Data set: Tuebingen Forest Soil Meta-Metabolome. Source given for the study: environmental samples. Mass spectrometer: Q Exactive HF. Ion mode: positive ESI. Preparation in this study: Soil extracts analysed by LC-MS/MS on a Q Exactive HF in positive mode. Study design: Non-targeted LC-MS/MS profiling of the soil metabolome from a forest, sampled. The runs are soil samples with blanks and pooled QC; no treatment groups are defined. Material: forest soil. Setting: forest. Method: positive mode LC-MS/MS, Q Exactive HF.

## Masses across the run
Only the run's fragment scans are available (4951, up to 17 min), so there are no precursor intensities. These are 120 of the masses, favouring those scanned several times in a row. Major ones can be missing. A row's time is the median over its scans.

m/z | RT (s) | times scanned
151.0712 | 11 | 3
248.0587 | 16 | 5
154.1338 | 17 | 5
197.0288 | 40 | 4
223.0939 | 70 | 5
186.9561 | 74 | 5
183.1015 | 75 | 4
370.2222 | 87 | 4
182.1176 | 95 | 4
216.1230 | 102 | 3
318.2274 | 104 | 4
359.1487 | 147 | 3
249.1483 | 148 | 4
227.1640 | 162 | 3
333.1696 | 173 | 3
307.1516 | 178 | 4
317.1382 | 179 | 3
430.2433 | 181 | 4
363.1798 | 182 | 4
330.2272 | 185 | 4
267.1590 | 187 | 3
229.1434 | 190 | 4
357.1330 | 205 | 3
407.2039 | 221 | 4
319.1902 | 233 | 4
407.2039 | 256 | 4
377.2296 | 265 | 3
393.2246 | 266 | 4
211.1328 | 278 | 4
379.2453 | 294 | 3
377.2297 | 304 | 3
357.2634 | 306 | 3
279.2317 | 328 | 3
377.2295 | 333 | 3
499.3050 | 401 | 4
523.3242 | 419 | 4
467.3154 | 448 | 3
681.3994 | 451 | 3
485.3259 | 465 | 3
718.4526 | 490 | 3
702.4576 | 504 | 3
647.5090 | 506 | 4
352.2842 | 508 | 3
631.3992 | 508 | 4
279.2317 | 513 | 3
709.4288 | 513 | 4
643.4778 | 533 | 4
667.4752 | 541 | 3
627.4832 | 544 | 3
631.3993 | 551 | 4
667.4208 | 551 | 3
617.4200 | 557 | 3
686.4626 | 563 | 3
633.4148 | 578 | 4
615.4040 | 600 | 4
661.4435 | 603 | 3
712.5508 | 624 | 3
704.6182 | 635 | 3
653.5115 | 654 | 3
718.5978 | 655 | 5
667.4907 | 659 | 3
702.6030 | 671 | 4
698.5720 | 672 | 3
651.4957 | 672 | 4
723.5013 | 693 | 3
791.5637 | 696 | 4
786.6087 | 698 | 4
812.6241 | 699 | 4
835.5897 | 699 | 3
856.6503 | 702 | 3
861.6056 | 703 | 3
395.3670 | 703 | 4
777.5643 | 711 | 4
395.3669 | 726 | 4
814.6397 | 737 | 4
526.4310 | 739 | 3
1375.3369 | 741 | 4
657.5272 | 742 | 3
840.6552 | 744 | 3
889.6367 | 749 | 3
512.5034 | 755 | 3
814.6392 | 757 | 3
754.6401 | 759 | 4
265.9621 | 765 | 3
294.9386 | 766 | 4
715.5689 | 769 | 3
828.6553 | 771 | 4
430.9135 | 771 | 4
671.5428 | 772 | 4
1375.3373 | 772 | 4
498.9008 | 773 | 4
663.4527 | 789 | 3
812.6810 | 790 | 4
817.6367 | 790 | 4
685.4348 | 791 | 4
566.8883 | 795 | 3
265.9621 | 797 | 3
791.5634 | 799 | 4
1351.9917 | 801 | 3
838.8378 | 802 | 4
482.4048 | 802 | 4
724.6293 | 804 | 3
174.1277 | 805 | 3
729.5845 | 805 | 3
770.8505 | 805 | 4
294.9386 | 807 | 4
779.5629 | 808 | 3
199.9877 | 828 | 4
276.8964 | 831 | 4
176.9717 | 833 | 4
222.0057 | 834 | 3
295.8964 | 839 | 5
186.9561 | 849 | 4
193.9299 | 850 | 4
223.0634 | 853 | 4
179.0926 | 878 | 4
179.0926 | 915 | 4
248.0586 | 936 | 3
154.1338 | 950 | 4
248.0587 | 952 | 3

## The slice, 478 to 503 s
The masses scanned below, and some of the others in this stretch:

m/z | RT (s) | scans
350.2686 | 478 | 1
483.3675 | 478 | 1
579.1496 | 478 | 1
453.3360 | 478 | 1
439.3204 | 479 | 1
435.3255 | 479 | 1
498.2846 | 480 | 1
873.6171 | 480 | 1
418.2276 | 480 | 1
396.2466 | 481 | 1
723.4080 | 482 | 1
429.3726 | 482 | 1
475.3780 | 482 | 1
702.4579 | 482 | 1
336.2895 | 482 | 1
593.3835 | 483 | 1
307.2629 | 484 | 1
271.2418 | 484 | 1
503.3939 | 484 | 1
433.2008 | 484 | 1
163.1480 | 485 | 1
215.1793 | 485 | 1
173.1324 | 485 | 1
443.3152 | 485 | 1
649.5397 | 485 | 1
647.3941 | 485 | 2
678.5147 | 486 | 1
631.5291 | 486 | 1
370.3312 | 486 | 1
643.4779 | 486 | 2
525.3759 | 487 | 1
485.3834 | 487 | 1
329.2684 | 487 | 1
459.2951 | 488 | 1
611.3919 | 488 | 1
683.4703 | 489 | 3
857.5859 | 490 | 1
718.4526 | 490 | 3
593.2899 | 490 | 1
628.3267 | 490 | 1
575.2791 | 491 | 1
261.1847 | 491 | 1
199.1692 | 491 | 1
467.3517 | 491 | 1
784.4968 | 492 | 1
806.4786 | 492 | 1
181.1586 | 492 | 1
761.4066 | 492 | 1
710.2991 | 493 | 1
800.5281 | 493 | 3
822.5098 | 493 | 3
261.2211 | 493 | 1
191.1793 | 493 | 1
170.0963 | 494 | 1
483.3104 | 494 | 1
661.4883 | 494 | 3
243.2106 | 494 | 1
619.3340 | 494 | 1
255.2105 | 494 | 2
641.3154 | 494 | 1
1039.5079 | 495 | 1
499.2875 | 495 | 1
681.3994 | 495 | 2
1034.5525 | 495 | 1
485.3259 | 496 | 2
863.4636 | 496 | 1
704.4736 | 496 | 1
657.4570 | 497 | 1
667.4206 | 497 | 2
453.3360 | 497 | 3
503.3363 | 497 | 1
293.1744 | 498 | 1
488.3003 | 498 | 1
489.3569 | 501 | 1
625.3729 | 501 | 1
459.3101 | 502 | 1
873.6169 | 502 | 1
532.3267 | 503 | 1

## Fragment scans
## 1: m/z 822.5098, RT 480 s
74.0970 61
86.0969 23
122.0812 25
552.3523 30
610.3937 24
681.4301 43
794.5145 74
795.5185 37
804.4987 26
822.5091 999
Best ion formula, uncertain: C42H69N7NaO8+. Another ion of the same compound would help confirm this. Estimated probability 0.75.
Fragment ions:
- 74.0970 C4H12N+
- 86.0969 C5H12N+
- 122.0812 C4H12NO3+
- 681.4301 C35H58N6NaO6+ loss of C7H11NO2
- 794.5145 C41H69N7NaO7+ loss of CO
- 804.4987 C42H67N7NaO7+ loss of H2O
- 822.5091 C42H69N7NaO8+ (precursor)

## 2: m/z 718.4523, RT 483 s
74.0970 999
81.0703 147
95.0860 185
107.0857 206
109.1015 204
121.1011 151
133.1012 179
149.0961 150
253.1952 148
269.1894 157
Low-mass fragments fit 109.1015 C8H13+, 107.0857 C8H11+, 95.0860 C7H11+, 81.0703 C6H9+, 74.0970 C4H12N+. No formula scored well. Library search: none.

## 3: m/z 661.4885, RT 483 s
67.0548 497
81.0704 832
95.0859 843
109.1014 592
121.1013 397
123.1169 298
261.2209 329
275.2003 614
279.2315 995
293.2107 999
Low-mass fragments fit 109.1014 C8H13+, 95.0859 C7H11+, 81.0704 C6H9+. No formula scored well. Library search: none.

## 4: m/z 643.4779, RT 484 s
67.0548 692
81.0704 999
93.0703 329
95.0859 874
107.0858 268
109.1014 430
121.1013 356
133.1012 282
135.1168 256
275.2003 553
Low-mass fragments fit 109.1014 C8H13+, 107.0858 C8H11+, 95.0859 C7H11+, 93.0703 C7H9+, 81.0704 C6H9+. No formula scored well. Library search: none.

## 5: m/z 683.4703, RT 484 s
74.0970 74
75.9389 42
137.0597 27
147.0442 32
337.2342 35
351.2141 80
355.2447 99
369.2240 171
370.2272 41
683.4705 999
Low-mass fragments fit 74.0970 C4H12N+. No formula scored well. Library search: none.

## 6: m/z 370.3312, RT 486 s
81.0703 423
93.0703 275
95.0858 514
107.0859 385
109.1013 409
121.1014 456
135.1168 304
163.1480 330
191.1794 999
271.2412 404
Composition C22H44NO3+; not identified further. Estimated probability 0.99.
Fragment ions:
- 81.0703 C6H9+
- 93.0703 C7H9+
- 95.0858 C7H11+
- 107.0859 C8H11+
- 109.1013 C8H13+
- 163.1480 C12H19+
- 191.1794 C14H23+

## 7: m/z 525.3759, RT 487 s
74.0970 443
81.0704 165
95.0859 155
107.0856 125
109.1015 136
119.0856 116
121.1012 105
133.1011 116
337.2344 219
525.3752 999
Low-mass fragments fit 119.0856 C9H11+, 109.1015 C8H13+, 107.0856 C8H11+, 95.0859 C7H11+, 81.0704 C6H9+. No formula scored well. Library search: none.

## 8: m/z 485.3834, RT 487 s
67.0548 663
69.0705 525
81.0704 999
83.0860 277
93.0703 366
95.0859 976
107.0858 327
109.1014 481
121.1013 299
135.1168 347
Best ion formula, uncertain: C28H53O6+. Estimated probability 0.57.
Fragment ions:
- 67.0548 C5H7+
- 69.0705 C5H9+
- 81.0704 C6H9+
- 83.0860 C6H11+
- 93.0703 C7H9+
- 95.0859 C7H11+
- 107.0858 C8H11+
- 109.1014 C8H13+

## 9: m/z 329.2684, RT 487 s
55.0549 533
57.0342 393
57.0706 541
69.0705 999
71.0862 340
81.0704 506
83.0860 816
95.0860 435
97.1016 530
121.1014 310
[M+H]+ of MG 16:1, C19H36O4. Estimated probability 0.96.
Fragment ions:
- 55.0549 C4H7+
- 57.0342 C3H5O+
- 57.0706 C4H9+
- 69.0705 C5H9+
- 71.0862 C5H11+
- 81.0704 C6H9+
- 83.0860 C6H11+
- 95.0860 C7H11+
- 97.1016 C7H13+

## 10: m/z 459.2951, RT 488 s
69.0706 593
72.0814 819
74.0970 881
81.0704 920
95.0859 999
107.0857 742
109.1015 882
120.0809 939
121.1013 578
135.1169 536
Low-mass fragments fit 120.0809 C8H10N+, 109.1015 C8H13+, 107.0857 C8H11+, 95.0859 C7H11+, 81.0704 C6H9+. Possible markers: 120.0809 (phenylalanine immonium). No formula scored well. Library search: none.

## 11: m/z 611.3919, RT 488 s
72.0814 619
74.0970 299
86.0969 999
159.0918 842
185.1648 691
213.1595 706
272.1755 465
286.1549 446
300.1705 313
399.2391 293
Low-mass fragments fit 159.0918 C10H11N2+, 86.0969 C5H12N+. Possible markers: 159.0918 (tryptophan immonium), 86.0969 (leucine or isoleucine immonium). No formula scored well. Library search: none.

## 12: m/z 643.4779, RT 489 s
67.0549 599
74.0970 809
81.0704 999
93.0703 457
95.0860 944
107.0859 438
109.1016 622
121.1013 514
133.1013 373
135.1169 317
Low-mass fragments fit 109.1016 C8H13+, 107.0859 C8H11+, 95.0860 C7H11+, 93.0703 C7H9+, 81.0704 C6H9+. No formula scored well. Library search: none.

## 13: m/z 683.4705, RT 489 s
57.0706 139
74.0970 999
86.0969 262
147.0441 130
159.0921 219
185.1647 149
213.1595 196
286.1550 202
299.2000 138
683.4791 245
Low-mass fragments fit 159.0921 C10H11N2+, 86.0969 C5H12N+. Possible markers: 159.0921 (tryptophan immonium), 86.0969 (leucine or isoleucine immonium). No formula scored well. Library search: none.

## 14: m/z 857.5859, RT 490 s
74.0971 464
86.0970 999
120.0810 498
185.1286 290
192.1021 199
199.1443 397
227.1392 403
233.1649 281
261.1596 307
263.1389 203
Low-mass fragments fit 120.0810 C8H10N+, 86.0970 C5H12N+. Possible markers: 120.0810 (phenylalanine immonium), 86.0970 (leucine or isoleucine immonium). No formula scored well. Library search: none.

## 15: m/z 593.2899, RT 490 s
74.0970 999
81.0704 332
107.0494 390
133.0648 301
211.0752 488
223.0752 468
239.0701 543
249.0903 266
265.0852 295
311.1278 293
Best ion formula, uncertain: C38H41O6+. Estimated probability 0.56.
Fragment ions:
- 81.0704 C6H9+
- 107.0494 C7H7O+
- 133.0648 C9H9O+
- 211.0752 C14H11O2+
- 223.0752 C15H11O2+
- 239.0701 C15H11O3+
- 311.1278 C19H19O4+

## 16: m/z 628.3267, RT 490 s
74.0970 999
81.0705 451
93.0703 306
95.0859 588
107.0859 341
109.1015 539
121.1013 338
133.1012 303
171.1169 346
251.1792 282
Low-mass fragments fit 109.1015 C8H13+, 107.0859 C8H11+, 95.0859 C7H11+, 93.0703 C7H9+. No formula scored well. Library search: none.

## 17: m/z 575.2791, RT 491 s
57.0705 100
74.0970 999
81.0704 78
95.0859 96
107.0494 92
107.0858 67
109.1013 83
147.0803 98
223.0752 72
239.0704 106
Low-mass fragments fit 147.0803 C10H11O+, 109.1013 C8H13+, 107.0858 C8H11+, 107.0494 C7H7O+, 95.0859 C7H11+, 81.0704 C6H9+, 74.0970 C4H12N+. No formula scored well. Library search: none.

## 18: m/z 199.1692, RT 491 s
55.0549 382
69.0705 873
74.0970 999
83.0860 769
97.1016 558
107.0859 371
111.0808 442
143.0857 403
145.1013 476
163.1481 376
Composition C12H23O2+; not identified further. Estimated probability 1.00.
Fragment ions:
- 55.0549 C4H7+ loss of C8H16O2
- 69.0705 C5H9+ loss of C7H14O2
- 83.0860 C6H11+ loss of C6H12O2
- 97.1016 C7H13+ loss of C5H10O2
- 107.0859 C8H11+
- 111.0808 C7H11O+ loss of C5H12O
- 163.1481 C12H19+ loss of 2 H2O

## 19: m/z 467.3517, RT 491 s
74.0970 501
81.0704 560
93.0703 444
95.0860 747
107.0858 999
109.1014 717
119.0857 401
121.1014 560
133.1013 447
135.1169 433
Composition C31H47O3+; not identified further. Estimated probability 1.00. Likely class: Prenol lipids.
Fragment ions:
- 81.0704 C6H9+
- 93.0703 C7H9+
- 95.0860 C7H11+
- 107.0858 C8H11+
- 109.1014 C8H13+
- 119.0857 C9H11+

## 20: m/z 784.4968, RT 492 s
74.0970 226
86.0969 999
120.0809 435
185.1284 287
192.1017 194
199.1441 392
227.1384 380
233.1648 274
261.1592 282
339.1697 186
Low-mass fragments fit 120.0809 C8H10N+, 86.0969 C5H12N+, 74.0970 C4H12N+. Possible markers: 120.0809 (phenylalanine immonium), 86.0969 (leucine or isoleucine immonium). No formula scored well. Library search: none.

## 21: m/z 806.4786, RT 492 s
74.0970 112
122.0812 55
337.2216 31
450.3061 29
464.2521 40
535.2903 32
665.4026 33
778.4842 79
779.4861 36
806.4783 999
Losses from the precursor: CO to 778.4842. Low-mass fragments fit 122.0812 C4H12NO3+. No formula scored well. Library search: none.

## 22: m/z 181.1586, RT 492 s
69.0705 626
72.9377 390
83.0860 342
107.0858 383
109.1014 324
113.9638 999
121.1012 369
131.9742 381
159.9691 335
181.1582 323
Composition C12H21O+; not identified further. Estimated probability 0.99.
Fragment ions:
- 69.0705 C5H9+ loss of C7H12O
- 83.0860 C6H11+ loss of C6H10O
- 107.0858 C8H11+ loss of C4H10O
- 109.1014 C8H13+ loss of C4H8O
- 181.1582 C12H21O+ (precursor)

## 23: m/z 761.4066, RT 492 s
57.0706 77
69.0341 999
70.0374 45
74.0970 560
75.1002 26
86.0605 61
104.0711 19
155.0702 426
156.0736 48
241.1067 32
Low-mass fragments fit 155.0702 C8H11O3+, 86.0605 C4H8NO+, 74.0970 C4H12N+. No formula scored well. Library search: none.

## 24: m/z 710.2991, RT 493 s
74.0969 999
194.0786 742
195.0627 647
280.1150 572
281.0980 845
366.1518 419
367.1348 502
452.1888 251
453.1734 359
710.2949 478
Low-mass fragments fit 74.0969 C4H12N+. No formula scored well. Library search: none.

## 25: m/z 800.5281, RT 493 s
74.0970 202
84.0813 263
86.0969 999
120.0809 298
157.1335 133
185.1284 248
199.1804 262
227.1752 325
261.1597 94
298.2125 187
Best ion formula, uncertain: C42H70N7O8+. Estimated probability 0.79.
Fragment ions:
- 74.0970 C4H12N+
- 84.0813 C5H10N+
- 86.0969 C5H12N+
- 120.0809 C8H10N+
- 157.1335 C8H17N2O+
- 185.1284 C9H17N2O2+
- 199.1804 C11H23N2O+
- 227.1752 C12H23N2O2+
- 261.1597 C15H21N2O2+
- 298.2125 C15H28N3O3+

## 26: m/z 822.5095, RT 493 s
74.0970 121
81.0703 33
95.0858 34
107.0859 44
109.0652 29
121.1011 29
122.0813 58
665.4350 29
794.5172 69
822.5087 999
Best ion formula, uncertain: C42H69N7NaO8+. Another ion of the same compound would help confirm this. Estimated probability 0.77.
Fragment ions:
- 74.0970 C4H12N+
- 81.0703 C6H9+
- 95.0858 C7H11+
- 107.0859 C8H11+
- 109.0652 C7H9O+
- 122.0813 C4H12NO3+
- 794.5172 C41H69N7NaO7+ loss of CO
- 822.5087 C42H69N7NaO8+ (precursor)

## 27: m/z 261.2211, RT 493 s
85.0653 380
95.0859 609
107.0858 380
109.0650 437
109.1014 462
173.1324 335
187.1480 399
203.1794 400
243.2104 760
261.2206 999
Best ion formula, uncertain: C18H29O+. Estimated probability 0.80.
Fragment ions:
- 85.0653 C5H9O+ loss of C13H20
- 95.0859 C7H11+ loss of C11H18O
- 107.0858 C8H11+ loss of C10H18O
- 109.0650 C7H9O+ loss of C11H20
- 109.1014 C8H13+ loss of C10H16O
- 187.1480 C14H19+ loss of C4H10O
- 203.1794 C15H23+ loss of C3H6O
- 243.2104 C18H27+ loss of H2O
- 261.2206 C18H29O+ (precursor)

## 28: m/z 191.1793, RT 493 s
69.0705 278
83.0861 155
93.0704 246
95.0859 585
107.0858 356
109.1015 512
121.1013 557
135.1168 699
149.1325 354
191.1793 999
Composition C14H23+; not identified further. Estimated probability 1.00.
Fragment ions:
- 69.0705 C5H9+ loss of C9H14
- 83.0861 C6H11+ loss of C8H12
- 93.0704 C7H9+ loss of C7H14
- 95.0859 C7H11+ loss of C7H12
- 107.0858 C8H11+ loss of C6H12
- 109.1015 C8H13+ loss of C6H10
- 149.1325 C11H17+ loss of C3H6
- 191.1793 C14H23+ (precursor)

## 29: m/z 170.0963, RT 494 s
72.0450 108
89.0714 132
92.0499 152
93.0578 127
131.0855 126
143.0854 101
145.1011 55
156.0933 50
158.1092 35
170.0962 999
Composition C12H12N+; not identified further. Estimated probability 1.00.
Fragment ions:
- 92.0499 C6H6N+ loss of C6H6
- 93.0578 C6H7N+•
- 143.0854 C11H11+ loss of HCN
- 170.0962 C12H12N+ (precursor)

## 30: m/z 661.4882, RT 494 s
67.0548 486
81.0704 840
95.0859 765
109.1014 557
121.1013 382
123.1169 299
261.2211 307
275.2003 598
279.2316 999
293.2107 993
Low-mass fragments fit 109.1014 C8H13+, 95.0859 C7H11+, 81.0704 C6H9+. No formula scored well. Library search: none.

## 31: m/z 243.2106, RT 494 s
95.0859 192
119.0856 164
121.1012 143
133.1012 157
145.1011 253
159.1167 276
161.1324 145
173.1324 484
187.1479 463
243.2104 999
Composition C18H27+; not identified further. Estimated probability 0.96.
Fragment ions:
- 95.0859 C7H11+ loss of C11H16
- 119.0856 C9H11+ loss of C9H16
- 161.1324 C12H17+ loss of C6H10
- 187.1479 C14H19+ loss of C4H8
- 243.2104 C18H27+ (precursor)

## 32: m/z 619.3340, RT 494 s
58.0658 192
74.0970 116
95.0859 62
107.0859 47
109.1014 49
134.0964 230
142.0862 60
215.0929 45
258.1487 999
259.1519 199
Best ion formula, uncertain: C31H47N4O9+. Estimated probability 0.58.
Fragment ions:
- 58.0658 C3H8N+
- 74.0970 C4H12N+
- 95.0859 C7H11+
- 107.0859 C8H11+
- 109.1014 C8H13+
- 134.0964 C9H12N+
- 142.0862 C7H12NO2+
- 215.0929 C11H11N4O+
- 258.1487 C16H20NO2+
Ranked candidates for C31H46N4O9 [M+H]+:
- 0.07 Guangomide A, CC(C)CC1OC(=O)C(C)N=C(O)C(C(C)(C)O)OC(=O)C(C)N(C)C(=O)C(C)N=C(O)C(Cc2ccccc2)N(C)C1=O
- 0.04 CC(C)CC1OC(=O)C(C)NC(=O)C(C(C)CO)OC(=O)C(C)N(C)C(=O)C(C)NC(=O)C(Cc2ccccc2)N(C)C1=O (in silico)
- 0.89 something else

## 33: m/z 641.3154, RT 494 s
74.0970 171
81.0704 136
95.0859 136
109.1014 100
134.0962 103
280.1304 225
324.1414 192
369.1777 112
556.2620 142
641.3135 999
Low-mass fragments fit 134.0962 C9H12N+, 109.1014 C8H13+, 95.0859 C7H11+, 81.0704 C6H9+, 74.0970 C4H12N+. No formula scored well. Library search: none.

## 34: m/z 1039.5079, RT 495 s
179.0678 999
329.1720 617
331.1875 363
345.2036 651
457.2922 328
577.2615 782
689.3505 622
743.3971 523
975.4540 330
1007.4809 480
C50H80NaO21+; most likely C50H80O21 as [M+Na]+. No structure assigned. Another ion of the same compound would help confirm this. Estimated probability 0.78.
Fragment ions:
- 179.0678 C8H12NaO3+
- 329.1720 C18H26NaO4+
- 331.1875 C18H28NaO4+
- 345.2036 C19H30NaO4+
- 457.2922 C26H42NaO5+
- 577.2615 C28H42NaO11+
- 689.3505 C35H54NaO12+
- 743.3971 C39H60NaO12+
- 1007.4809 C49H76NaO20+ loss of CH4O

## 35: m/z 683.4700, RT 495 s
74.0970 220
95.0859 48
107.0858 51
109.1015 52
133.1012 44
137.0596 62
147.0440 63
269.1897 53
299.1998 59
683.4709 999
Low-mass fragments fit 109.1015 C8H13+, 107.0858 C8H11+, 95.0859 C7H11+, 74.0970 C4H12N+. No formula scored well. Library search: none.

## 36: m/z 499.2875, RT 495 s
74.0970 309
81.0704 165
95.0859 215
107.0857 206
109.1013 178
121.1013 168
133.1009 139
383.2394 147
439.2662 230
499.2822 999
Losses from the precursor: C2H4O2 to 439.2662. Low-mass fragments fit 109.1013 C8H13+, 107.0857 C8H11+, 95.0859 C7H11+, 81.0704 C6H9+, 74.0970 C4H12N+. No formula scored well. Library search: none.

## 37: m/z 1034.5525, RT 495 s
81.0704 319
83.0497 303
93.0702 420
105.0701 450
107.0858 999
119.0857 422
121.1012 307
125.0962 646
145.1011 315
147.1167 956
Comes out with scan 34, and together they fit one molecule, C50H80O21, as [M+Na]+ there and [M+NH4]+ here. That would make the ion C50H84NO21+.
Fragment ions:
- 81.0704 C6H9+
- 83.0497 C5H7O+
- 93.0702 C7H9+
- 105.0701 C8H9+
- 107.0858 C8H11+
- 119.0857 C9H11+
- 125.0962 C8H13O+

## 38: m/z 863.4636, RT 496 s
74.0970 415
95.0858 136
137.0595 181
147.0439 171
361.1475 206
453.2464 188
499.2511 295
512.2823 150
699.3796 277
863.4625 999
Low-mass fragments fit 95.0858 C7H11+, 74.0970 C4H12N+. No formula scored well. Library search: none.

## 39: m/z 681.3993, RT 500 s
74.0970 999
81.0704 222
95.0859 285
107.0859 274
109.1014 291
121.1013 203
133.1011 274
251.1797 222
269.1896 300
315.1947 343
Low-mass fragments fit 109.1014 C8H13+, 107.0859 C8H11+, 95.0859 C7H11+, 81.0704 C6H9+. No formula scored well. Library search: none.

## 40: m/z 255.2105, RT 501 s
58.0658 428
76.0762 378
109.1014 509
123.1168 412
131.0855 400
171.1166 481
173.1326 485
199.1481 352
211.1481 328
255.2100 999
Composition C19H27+; not identified further. Estimated probability 1.00.
Fragment ions:
- 109.1014 C8H13+ loss of C11H14
- 199.1481 C15H19+ loss of C4H8
- 211.1481 C16H19+ loss of C3H8
- 255.2100 C19H27+ (precursor)

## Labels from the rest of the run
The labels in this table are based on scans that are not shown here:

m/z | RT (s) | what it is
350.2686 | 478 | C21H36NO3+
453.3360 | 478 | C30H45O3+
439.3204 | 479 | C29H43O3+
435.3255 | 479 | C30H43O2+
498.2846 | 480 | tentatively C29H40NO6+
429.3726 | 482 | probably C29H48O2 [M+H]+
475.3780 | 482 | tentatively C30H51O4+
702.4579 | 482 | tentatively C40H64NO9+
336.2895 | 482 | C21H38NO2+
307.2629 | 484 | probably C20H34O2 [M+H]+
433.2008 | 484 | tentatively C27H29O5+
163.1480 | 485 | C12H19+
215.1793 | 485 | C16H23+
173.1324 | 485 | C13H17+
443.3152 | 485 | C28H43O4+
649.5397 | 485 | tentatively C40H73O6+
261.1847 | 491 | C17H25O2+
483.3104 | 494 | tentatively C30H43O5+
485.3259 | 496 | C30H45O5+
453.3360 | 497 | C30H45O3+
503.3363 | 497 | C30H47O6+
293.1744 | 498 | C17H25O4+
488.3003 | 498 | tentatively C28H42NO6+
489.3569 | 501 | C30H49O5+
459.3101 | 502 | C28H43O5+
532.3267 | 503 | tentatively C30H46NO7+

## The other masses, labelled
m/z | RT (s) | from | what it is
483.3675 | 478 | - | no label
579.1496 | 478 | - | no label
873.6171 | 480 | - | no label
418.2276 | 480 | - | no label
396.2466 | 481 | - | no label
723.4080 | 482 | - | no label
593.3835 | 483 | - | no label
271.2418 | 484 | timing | probably [M+H-2H2O]+ of the molecule that gives 307.2629 (C20H34O2)
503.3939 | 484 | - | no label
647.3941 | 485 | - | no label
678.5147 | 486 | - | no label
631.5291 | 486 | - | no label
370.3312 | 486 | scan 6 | C22H44NO3+
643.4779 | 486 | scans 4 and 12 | no label
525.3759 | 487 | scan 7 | no label
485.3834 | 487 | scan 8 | tentatively C28H53O6+
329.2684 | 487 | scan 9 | MG 16:1, C19H36O4 [M+H]+
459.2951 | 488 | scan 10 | no label
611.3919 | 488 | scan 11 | no label
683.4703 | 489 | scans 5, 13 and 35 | no label
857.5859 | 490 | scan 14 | no label
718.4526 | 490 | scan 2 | no label
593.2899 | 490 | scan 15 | tentatively C38H41O6+
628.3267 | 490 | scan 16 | no label
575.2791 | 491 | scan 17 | no label
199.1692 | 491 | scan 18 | C12H23O2+
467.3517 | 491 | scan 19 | C31H47O3+
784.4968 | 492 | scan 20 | no label
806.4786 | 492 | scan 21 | no label
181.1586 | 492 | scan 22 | C12H21O+
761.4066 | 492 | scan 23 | no label
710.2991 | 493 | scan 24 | no label
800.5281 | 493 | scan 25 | tentatively C42H70N7O8+
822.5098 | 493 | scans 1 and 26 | tentatively C42H69N7NaO8+
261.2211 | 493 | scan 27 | tentatively C18H29O+
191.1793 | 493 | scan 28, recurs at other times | C14H23+ (perhaps background, or a peak's tail)
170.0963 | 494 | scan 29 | C12H12N+
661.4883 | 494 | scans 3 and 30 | no label
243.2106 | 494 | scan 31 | C18H27+
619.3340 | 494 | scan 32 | tentatively C31H47N4O9+
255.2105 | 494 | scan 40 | C19H27+
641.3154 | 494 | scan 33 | no label
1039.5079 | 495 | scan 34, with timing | probably [M+Na]+ of the molecule that gives 1034.5525 (C50H80O21)
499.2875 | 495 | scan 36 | no label
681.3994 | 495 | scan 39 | no label
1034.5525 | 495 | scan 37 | probably C50H80O21 [M+NH4]+
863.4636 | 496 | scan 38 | no label
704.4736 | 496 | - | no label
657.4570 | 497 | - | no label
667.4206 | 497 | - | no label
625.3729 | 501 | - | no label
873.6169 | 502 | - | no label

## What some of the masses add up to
- At 484 s, 2 masses probably come from one molecule, C20H34O2: 307.2629 [M+H]+ and 271.2418 [M+H-2H2O]+.
- At 495 s, 2 masses probably come from one molecule, C50H80O21: 1034.5525 [M+NH4]+ and 1039.5079 [M+Na]+.